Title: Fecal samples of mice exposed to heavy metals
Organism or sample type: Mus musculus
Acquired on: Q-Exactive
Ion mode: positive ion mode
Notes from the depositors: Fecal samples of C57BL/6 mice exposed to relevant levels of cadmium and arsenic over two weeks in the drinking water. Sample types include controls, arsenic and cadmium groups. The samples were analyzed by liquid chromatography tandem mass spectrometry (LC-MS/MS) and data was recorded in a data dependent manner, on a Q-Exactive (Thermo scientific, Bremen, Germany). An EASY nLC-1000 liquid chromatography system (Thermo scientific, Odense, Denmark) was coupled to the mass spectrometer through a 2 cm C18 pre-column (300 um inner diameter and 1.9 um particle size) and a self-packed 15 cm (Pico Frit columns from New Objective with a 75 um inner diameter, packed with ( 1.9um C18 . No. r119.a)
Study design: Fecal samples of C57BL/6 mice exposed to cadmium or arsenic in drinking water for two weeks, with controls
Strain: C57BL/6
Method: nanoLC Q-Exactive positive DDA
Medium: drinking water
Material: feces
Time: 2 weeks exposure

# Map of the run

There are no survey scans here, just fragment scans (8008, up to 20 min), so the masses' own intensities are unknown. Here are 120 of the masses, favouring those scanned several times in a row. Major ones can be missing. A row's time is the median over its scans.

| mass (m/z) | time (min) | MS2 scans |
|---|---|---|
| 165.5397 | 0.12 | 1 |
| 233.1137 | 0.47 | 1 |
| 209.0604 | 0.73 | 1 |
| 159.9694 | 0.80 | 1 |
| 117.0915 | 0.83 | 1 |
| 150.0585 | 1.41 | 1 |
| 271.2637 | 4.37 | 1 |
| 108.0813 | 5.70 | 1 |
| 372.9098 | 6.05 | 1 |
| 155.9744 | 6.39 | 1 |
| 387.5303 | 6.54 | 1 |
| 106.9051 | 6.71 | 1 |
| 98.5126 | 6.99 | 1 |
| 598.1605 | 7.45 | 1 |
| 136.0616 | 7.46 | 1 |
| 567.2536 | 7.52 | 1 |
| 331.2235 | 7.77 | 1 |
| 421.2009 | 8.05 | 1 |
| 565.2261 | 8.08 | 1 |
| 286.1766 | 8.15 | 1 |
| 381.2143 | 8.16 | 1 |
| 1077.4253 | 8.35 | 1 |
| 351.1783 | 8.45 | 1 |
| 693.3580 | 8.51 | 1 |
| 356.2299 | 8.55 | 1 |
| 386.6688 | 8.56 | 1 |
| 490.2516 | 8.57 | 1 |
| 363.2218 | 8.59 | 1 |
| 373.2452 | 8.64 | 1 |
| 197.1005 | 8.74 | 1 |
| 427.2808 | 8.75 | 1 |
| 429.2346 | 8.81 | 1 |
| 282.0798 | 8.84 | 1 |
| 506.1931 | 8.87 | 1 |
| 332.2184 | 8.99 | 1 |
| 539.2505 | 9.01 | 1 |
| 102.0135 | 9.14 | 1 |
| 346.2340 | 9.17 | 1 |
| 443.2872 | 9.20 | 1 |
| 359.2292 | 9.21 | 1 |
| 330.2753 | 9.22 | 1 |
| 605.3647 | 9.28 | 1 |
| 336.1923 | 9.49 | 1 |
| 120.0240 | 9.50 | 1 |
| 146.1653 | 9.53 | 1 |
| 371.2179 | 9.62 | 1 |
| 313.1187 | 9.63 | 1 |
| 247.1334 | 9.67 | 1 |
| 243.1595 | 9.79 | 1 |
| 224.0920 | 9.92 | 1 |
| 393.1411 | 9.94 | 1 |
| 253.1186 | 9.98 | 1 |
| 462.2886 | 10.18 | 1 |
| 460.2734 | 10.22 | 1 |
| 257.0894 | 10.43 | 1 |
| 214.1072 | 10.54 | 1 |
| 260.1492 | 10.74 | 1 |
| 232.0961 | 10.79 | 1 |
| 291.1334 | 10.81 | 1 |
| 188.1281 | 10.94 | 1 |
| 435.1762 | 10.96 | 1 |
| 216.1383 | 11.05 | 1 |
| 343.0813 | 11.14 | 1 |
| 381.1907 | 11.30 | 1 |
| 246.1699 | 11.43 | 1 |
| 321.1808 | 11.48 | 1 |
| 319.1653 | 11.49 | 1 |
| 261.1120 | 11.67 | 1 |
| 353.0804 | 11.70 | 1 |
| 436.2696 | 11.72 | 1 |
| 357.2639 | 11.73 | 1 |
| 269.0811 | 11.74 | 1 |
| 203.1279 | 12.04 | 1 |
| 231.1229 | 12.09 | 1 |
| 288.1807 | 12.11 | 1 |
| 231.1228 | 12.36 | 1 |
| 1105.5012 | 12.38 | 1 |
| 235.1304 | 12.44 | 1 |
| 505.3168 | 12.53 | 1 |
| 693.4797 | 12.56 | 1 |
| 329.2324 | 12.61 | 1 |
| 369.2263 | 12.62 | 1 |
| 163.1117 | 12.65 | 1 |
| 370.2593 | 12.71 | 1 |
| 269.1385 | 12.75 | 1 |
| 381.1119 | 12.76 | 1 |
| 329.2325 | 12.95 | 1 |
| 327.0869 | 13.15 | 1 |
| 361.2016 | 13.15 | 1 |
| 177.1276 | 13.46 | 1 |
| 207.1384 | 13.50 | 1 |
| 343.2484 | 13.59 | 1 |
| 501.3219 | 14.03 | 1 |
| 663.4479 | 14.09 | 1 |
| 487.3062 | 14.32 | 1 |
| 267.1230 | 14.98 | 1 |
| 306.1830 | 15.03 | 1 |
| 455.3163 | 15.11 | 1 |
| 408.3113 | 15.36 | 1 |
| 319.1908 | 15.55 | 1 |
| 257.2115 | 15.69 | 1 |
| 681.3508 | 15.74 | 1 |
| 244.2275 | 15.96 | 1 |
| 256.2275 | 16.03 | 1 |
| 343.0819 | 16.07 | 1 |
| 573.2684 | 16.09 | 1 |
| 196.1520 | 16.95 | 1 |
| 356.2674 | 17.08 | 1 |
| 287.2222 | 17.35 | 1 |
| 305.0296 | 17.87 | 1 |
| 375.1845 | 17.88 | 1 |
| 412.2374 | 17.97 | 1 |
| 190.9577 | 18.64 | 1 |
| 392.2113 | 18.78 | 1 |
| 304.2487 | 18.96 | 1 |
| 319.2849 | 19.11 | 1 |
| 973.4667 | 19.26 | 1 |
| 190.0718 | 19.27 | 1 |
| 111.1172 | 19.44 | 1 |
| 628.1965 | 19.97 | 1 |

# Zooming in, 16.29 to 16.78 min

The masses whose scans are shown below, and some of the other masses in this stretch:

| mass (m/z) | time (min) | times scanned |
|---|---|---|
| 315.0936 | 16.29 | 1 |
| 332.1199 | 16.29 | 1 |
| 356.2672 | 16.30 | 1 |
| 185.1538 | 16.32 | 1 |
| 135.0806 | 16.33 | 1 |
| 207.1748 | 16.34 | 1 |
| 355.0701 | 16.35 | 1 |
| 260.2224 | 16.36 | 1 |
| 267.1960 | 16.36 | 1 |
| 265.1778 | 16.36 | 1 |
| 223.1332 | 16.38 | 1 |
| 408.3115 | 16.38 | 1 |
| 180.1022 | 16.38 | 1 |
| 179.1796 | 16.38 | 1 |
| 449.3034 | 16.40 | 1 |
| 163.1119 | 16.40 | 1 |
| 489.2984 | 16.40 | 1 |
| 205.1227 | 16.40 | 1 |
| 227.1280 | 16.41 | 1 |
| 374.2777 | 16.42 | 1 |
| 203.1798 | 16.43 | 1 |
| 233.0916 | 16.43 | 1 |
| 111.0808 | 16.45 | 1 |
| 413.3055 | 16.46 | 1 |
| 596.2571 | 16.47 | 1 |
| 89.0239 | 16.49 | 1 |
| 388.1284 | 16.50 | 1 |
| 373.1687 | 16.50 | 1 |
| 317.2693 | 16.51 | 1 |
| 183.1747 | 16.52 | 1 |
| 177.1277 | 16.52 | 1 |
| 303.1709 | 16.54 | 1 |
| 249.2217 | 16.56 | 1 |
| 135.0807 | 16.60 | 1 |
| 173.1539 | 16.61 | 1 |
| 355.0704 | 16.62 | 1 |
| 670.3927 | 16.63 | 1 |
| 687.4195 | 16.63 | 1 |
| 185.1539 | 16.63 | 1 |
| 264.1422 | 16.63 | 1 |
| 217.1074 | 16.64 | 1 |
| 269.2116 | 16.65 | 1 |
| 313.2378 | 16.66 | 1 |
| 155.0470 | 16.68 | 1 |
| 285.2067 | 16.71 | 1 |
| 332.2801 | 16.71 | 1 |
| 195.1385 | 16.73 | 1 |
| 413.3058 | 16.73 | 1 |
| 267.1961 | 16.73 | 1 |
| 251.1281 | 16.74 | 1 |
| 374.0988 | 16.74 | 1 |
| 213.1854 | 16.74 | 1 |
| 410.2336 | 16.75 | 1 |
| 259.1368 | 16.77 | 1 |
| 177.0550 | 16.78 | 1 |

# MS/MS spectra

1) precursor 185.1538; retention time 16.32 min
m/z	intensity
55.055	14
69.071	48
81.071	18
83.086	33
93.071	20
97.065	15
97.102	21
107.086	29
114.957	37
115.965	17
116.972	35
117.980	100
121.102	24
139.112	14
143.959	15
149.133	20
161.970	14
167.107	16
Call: Mass differences fit 2 H2O to 149.133, C2H6O to 139.112. Fragments: 83.086 C6H11+, 69.071 C5H9+. Ion C11H21O2+, likely [M+H]+ of C11H20O2; structure open.

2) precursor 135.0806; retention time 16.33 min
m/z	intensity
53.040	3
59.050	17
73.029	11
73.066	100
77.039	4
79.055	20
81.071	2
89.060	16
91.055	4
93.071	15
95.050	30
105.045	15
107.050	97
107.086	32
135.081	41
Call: Mass differences fit CO to 107.086, C2H4 to 107.050, C2H2O to 93.071. Assigned ions: 107.086 C8H11+, 107.050 C7H7O+, 95.050 C6H7O+, 93.071 C7H9+, 79.055 C6H7+, 59.050 C3H7O+. Composition C9H11O+; not identified further.

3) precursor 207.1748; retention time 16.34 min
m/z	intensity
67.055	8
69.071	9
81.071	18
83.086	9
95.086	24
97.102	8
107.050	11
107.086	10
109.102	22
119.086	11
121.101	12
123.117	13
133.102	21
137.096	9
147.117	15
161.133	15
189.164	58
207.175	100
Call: Peaks explained: 189.164 C14H21+, 109.102 C8H13+, 95.086 C7H11+. Composition C14H23O+; not identified further.

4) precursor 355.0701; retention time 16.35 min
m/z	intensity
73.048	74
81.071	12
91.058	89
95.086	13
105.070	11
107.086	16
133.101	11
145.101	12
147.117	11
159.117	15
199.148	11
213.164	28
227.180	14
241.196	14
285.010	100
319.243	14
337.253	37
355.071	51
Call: Ion formula probably C12H19O10S+. Possibly formed in the source.

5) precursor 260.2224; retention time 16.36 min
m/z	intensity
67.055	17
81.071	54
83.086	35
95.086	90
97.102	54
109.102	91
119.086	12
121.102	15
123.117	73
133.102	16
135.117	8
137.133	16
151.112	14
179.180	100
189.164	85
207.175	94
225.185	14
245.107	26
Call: Fragment formulas: 207.175 C14H23O+, 179.180 C13H23+, 109.102 C8H13+. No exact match. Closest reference: Nephrosteranic acid, CCCCCCCCCCCC1OC(=O)C(C)C1C(=O)O ([M+NH4]+ 316.2482), shifted by -56.0262 (-C3H4O). 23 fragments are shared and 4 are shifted. Formula C14H26O3, [M+NH4]+. Treat the relationship as a lead only.

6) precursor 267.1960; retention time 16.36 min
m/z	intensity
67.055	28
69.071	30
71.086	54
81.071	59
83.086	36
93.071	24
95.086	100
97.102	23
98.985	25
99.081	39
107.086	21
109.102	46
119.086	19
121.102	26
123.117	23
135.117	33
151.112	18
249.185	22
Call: Fragment formulas: 109.102 C8H13+, 95.086 C7H11+, 81.071 C6H9+, 71.086 C5H11+. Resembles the [M+H]+ spectrum of FA 18:3;O (m/z 295.2268); the precursor differs by -C2H4. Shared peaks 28, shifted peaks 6. Formula C16H26O3, [M+H]+. Most simply C2H4 fewer (chain two carbons shorter), position undetermined. The link is tentative.

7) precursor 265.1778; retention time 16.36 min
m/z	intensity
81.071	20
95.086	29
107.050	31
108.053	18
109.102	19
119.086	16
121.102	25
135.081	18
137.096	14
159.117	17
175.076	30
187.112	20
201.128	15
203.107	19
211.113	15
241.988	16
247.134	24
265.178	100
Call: Ion formula probably C14H26NaO3+.

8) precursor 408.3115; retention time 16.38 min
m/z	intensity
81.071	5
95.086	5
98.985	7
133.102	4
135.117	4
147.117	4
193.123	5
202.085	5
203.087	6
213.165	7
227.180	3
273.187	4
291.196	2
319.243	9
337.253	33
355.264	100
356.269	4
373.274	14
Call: Fragments: 373.274 C24H37O3+, 355.264 C24H35O2+, 337.253 C24H33O+, 319.243 C24H31+, 213.165 C16H21+, 81.071 C6H9+. [M+NH4]+ of C24H38O4; a weak lead is 7alpha-hydroxy-3-oxo-5beta-cholan-24-oate, CC(CCC(=O)O)C1CCC2C3C(O)CC4CC(=O)CCC4(C)C3CCC12C or something close to it. Class: Steroids and steroid derivatives.

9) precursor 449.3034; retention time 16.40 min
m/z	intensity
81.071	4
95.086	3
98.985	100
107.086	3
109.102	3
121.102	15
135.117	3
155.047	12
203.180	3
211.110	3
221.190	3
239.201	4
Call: Ion formula probably C23H46O6P+.

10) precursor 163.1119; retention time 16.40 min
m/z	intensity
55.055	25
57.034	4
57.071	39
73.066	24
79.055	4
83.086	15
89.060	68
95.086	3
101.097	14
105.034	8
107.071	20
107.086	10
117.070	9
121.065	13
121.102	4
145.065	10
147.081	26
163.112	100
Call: Mass differences fit C3H6 to 121.065, C2H6O to 117.070. Peaks explained: 147.081 C10H11O+, 57.071 C4H9+. Composition C11H15O+; not identified further.

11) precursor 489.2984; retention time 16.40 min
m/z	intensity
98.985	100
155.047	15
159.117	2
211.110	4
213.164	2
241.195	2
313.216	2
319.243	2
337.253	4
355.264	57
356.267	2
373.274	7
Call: Assigned ions: 373.274 C24H37O3+, 155.047 C4H12O4P+, 98.985 H4O4P+. Ion formula probably C25H46O7P+.

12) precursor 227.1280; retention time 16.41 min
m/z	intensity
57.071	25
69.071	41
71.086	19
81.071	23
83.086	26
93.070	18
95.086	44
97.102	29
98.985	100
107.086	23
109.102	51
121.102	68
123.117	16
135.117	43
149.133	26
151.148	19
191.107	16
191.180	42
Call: Mass differences fit 2 H2O to 191.107, C5H8O4 to 95.086, C6H10O4 to 81.071. Peaks explained: 121.102 C9H13+, 109.102 C8H13+, 95.086 C7H11+. Ion C12H19O4+, likely [M+H]+ of C12H18O4; structure open.

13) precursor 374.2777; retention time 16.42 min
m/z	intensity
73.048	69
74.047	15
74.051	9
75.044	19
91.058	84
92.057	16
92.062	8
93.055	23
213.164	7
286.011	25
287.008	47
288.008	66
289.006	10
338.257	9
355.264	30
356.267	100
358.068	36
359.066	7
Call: Small ions: 93.055 C3H9O3+, 75.044 C3H7O2+.

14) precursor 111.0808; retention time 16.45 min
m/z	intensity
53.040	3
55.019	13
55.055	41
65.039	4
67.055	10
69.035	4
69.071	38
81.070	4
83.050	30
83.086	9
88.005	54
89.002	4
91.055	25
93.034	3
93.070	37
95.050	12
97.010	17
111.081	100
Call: Mass differences fit H2O to 93.070, C2H4 to 83.050, C2H2O to 69.071, C4H8 to 55.019. Ion C7H11O+, likely [M+H]+ of C7H10O; structure open.
Candidates for C7H10O [M+H]+, with the chance of each: 3-cyclohexene-1-carboxaldehyde, O=CC1CC=CCC1 (0.19) | not listed (0.81)

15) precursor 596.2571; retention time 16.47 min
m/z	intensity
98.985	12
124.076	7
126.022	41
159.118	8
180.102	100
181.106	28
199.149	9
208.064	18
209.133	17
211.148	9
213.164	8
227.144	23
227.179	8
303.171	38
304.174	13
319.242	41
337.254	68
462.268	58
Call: Peaks explained: 337.254 C24H33O+, 180.102 C10H14NO2+. [M+H]+ of C26H45NO10S2; a weak lead is 3-Sulfocholyltaurine, CC(CCC(=O)NCCS(=O)(=O)O)C1CCC2C3C(O)CC4CC(OS(=O)(=O)O)CCC4(C)C3CC(O)C12C or something close to it. Class: Steroids and steroid derivatives.
Candidates for C26H45NO10S2 [M+H]+, with the chance of each: 3-Sulfocholyltaurine, CC(CCC(=O)NCCS(=O)(=O)O)C1CCC2C3C(O)CC4CC(OS(=O)(=O)O)CCC4(C)C3CC(O)C12C (0.34) | CC(CCC(=O)NCCS(=O)(=O)O)C1CCC2C3C(OS(=O)(=O)O)CC4CC(O)CCC4(C)C3CC(O)C12C (0.06) | not listed (0.60)

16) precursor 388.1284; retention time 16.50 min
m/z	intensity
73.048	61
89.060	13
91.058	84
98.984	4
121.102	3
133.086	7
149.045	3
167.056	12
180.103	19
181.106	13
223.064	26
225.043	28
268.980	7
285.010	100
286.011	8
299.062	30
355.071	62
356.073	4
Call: Reads as siloxane background ion.

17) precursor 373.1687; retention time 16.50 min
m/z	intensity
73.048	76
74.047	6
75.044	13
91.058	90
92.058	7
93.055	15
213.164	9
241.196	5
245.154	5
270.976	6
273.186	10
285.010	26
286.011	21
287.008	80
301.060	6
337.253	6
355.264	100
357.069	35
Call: Small ions: 93.055 C3H9O3+, 75.044 C3H7O2+.

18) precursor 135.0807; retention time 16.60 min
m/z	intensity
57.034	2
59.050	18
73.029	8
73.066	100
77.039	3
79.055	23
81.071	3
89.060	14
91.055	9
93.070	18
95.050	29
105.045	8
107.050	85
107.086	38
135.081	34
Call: Mass differences fit CO to 107.086, C2H4 to 107.050, C2H2O to 93.070. Peaks explained: 107.086 C8H11+, 107.050 C7H7O+, 95.050 C6H7O+, 93.070 C7H9+, 79.055 C6H7+, 59.050 C3H7O+. Composition C9H11O+; not identified further.

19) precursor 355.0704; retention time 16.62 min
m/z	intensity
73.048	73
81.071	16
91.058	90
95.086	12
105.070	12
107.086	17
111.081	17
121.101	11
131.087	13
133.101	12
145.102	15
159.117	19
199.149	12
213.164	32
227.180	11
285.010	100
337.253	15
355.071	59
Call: Ion formula probably C12H19O10S+. Possibly formed in the source.

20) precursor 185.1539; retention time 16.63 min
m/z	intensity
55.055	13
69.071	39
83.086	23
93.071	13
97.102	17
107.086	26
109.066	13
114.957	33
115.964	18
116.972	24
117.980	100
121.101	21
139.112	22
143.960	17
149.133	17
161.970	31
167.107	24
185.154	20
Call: Mass differences fit 2 H2O to 149.133, C2H6O to 139.112. Fragments: 107.086 C8H11+, 69.071 C5H9+. Ion C11H21O2+, likely [M+H]+ of C11H20O2; structure open.

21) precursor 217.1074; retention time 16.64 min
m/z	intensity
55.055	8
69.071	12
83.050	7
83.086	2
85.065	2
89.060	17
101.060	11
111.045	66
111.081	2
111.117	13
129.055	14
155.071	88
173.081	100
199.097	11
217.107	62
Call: Mass differences fit H2O to 199.097. Fragments: 173.081 C8H13O4+, 155.071 C8H11O3+. [M+H]+ of C10H16O5; best candidate, uncertain: Lactone G (AA-DEG), O=C1CCCCC(=O)OCCOCCO1.
Candidates for C10H16O5 [M+H]+, with the chance of each: Lactone G (AA-DEG), O=C1CCCCC(=O)OCCOCCO1 (0.61) | not listed (0.39)

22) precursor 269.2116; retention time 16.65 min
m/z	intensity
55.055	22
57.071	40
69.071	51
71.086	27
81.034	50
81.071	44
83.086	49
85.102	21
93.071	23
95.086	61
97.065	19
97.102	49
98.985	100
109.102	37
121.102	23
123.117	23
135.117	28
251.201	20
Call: Mass differences fit H2O to 251.201. Assigned ions: 95.086 C7H11+, 81.034 C5H5O+, 69.071 C5H9+. Composition C16H29O3+; not identified further.

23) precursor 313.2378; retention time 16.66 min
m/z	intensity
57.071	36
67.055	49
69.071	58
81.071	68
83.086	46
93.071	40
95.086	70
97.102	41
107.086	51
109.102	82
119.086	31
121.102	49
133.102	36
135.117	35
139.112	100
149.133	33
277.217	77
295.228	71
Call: Assigned ions: 139.112 C9H15O+, 109.102 C8H13+. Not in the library, but it fragments like FA 18:2;O offset by +15.9949 = +O. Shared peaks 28, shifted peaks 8. So [M+H]+ of C18H32O4. Reads as an extra oxygen (hydroxylated or oxidized form). The formula is firmer than the structure.

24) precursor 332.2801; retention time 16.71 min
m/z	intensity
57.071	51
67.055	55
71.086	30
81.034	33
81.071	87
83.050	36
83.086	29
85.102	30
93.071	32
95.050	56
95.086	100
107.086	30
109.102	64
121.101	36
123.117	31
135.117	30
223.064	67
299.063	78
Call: Assigned product ions: 109.102 C8H13+, 95.086 C7H11+, 95.050 C6H7O+, 81.071 C6H9+, 67.055 C5H7+, 57.071 C4H9+. Ion C18H38NO4+, likely [M+NH4]+ of C18H34O4; structure open.

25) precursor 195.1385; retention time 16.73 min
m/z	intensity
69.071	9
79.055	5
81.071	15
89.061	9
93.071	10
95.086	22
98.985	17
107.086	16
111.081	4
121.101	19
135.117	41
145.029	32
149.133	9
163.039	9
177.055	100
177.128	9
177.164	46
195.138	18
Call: Mass differences fit C2H4O2 to 135.117. Peaks explained: 135.117 C10H15+, 121.101 C9H13+, 95.086 C7H11+. Composition C12H19O2+; not identified further. Some main peaks are unassigned, so the spectrum may be mixed.

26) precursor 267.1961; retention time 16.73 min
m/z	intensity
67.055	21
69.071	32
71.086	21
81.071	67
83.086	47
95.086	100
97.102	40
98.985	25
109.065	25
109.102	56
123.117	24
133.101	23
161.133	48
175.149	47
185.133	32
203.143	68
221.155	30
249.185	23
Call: Fragments: 161.133 C12H17+, 109.102 C8H13+, 95.086 C7H11+, 81.071 C6H9+. Level 3: related to FA 18:2;O, with -C2H6 (-30.0470 Da). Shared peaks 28, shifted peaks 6. Formula C16H26O3, [M+H]+. Treat the relationship as a lead only.

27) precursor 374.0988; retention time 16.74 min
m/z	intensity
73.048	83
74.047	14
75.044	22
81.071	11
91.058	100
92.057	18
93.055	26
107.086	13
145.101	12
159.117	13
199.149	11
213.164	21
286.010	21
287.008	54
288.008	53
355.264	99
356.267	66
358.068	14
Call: Small ions: 159.117 C12H15+, 145.101 C11H13+, 107.086 C8H11+, 93.055 C3H9O3+, 75.044 C3H7O2+.

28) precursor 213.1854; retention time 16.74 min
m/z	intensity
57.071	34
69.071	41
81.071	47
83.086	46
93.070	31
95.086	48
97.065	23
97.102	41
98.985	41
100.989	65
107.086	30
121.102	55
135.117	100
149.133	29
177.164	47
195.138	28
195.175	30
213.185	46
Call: Mass differences fit H2O to 195.175, 2 H2O to 177.164. Fragments: 177.164 C13H21+, 135.117 C10H15+, 95.086 C7H11+, 83.086 C6H11+, 81.071 C6H9+, 69.071 C5H9+. Ion C13H25O2+, likely [M+H]+ of C13H24O2; structure open.

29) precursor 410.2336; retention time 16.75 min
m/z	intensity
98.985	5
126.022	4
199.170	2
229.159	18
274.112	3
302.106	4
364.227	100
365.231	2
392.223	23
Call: Ion C25H32NO4+, likely [M+H]+ of C25H31NO4; structure open.

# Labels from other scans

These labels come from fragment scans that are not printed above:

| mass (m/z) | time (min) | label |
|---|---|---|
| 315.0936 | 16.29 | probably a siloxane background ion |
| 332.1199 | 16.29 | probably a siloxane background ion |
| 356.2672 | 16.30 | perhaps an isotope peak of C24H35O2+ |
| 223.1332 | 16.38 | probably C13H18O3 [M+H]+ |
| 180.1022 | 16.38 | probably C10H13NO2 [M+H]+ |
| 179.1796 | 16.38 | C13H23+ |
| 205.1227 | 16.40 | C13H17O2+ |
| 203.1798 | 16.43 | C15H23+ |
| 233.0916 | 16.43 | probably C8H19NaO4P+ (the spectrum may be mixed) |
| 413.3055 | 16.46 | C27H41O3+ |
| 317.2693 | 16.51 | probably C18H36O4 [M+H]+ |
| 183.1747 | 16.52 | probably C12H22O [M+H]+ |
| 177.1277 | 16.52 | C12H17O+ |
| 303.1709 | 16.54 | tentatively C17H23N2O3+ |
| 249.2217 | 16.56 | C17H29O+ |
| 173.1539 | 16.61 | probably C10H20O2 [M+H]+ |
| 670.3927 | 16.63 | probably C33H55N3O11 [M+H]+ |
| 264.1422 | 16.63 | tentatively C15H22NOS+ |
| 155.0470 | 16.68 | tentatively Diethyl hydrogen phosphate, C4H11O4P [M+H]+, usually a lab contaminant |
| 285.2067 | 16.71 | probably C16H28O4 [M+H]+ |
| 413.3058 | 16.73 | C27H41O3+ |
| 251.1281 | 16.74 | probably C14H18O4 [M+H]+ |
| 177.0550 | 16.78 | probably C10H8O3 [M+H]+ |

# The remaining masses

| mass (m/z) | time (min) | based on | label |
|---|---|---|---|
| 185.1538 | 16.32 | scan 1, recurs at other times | probably C11H20O2 [M+H]+ (perhaps background, or a peak's tail) |
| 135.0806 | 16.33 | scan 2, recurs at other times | C9H11O+ (perhaps background, or a peak's tail) |
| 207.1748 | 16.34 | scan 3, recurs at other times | C14H23O+ (perhaps background, or a peak's tail) |
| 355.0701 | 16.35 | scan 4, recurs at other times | tentatively C12H19O10S+ (perhaps background, or a peak's tail) |
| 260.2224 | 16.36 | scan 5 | probably C14H26O3 [M+NH4]+ |
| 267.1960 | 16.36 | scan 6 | probably C16H26O3 [M+H]+ |
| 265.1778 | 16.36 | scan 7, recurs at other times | tentatively C14H26NaO3+ (perhaps background, or a peak's tail) |
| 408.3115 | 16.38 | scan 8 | tentatively 7alpha-hydroxy-3-oxo-5beta-cholan-24-oate or an isomer, C24H38O4 [M+NH4]+ |
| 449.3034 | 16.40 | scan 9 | tentatively C23H46O6P+ |
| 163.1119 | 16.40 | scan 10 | C11H15O+ |
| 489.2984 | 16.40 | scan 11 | tentatively C25H46O7P+ |
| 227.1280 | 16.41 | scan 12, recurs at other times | probably C12H18O4 [M+H]+ (perhaps background, or a peak's tail) |
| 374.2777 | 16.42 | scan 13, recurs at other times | not assigned (perhaps background, or a peak's tail) |
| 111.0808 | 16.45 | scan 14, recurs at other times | probably C7H10O [M+H]+ (perhaps background, or a peak's tail) |
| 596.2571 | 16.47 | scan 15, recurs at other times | tentatively 3-Sulfocholyltaurine or an isomer, C26H45NO10S2 [M+H]+ (perhaps background, or a peak's tail) |
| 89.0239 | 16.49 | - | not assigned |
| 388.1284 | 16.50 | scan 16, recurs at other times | probably a siloxane background ion (perhaps background, or a peak's tail) |
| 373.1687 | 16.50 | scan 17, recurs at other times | not assigned (perhaps background, or a peak's tail) |
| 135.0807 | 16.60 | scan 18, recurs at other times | C9H11O+ (perhaps background, or a peak's tail) |
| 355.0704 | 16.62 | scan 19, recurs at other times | tentatively C12H19O10S+ (perhaps background, or a peak's tail) |
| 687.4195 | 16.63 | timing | probably [M+NH4]+ of the molecule that gives 670.3927 (C33H55N3O11) |
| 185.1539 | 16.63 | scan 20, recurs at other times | probably C11H20O2 [M+H]+ (perhaps background, or a peak's tail) |
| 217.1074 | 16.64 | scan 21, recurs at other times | tentatively Lactone G (AA-DEG), C10H16O5 [M+H]+, usually a lab contaminant (perhaps background, or a peak's tail) |
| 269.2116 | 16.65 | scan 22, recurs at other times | C16H29O3+ (perhaps background, or a peak's tail) |
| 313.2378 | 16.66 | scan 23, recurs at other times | probably C18H32O4 [M+H]+ (perhaps background, or a peak's tail) |
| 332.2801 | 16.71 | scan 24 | probably C18H34O4 [M+NH4]+ |
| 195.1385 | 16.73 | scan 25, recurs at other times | probably C12H19O2+ (the spectrum may be mixed) (perhaps background, or a peak's tail) |
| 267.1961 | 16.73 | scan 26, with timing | probably [M+H-H2O]+ of the molecule that gives 285.2067 (C16H28O4) |
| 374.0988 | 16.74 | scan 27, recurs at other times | not assigned (perhaps background, or a peak's tail) |
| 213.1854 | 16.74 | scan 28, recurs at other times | probably C13H24O2 [M+H]+ (perhaps background, or a peak's tail) |
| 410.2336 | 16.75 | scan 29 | probably C25H31NO4 [M+H]+ |
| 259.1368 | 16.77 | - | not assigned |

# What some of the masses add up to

- At 16.63 min, 2 masses probably come from one molecule, C33H55N3O11: 670.3927 [M+H]+ and 687.4195 [M+NH4]+.
- At 16.71 min, 2 masses probably come from one molecule, C16H28O4: 285.2067 [M+H]+ and 267.1961 [M+H-H2O]+.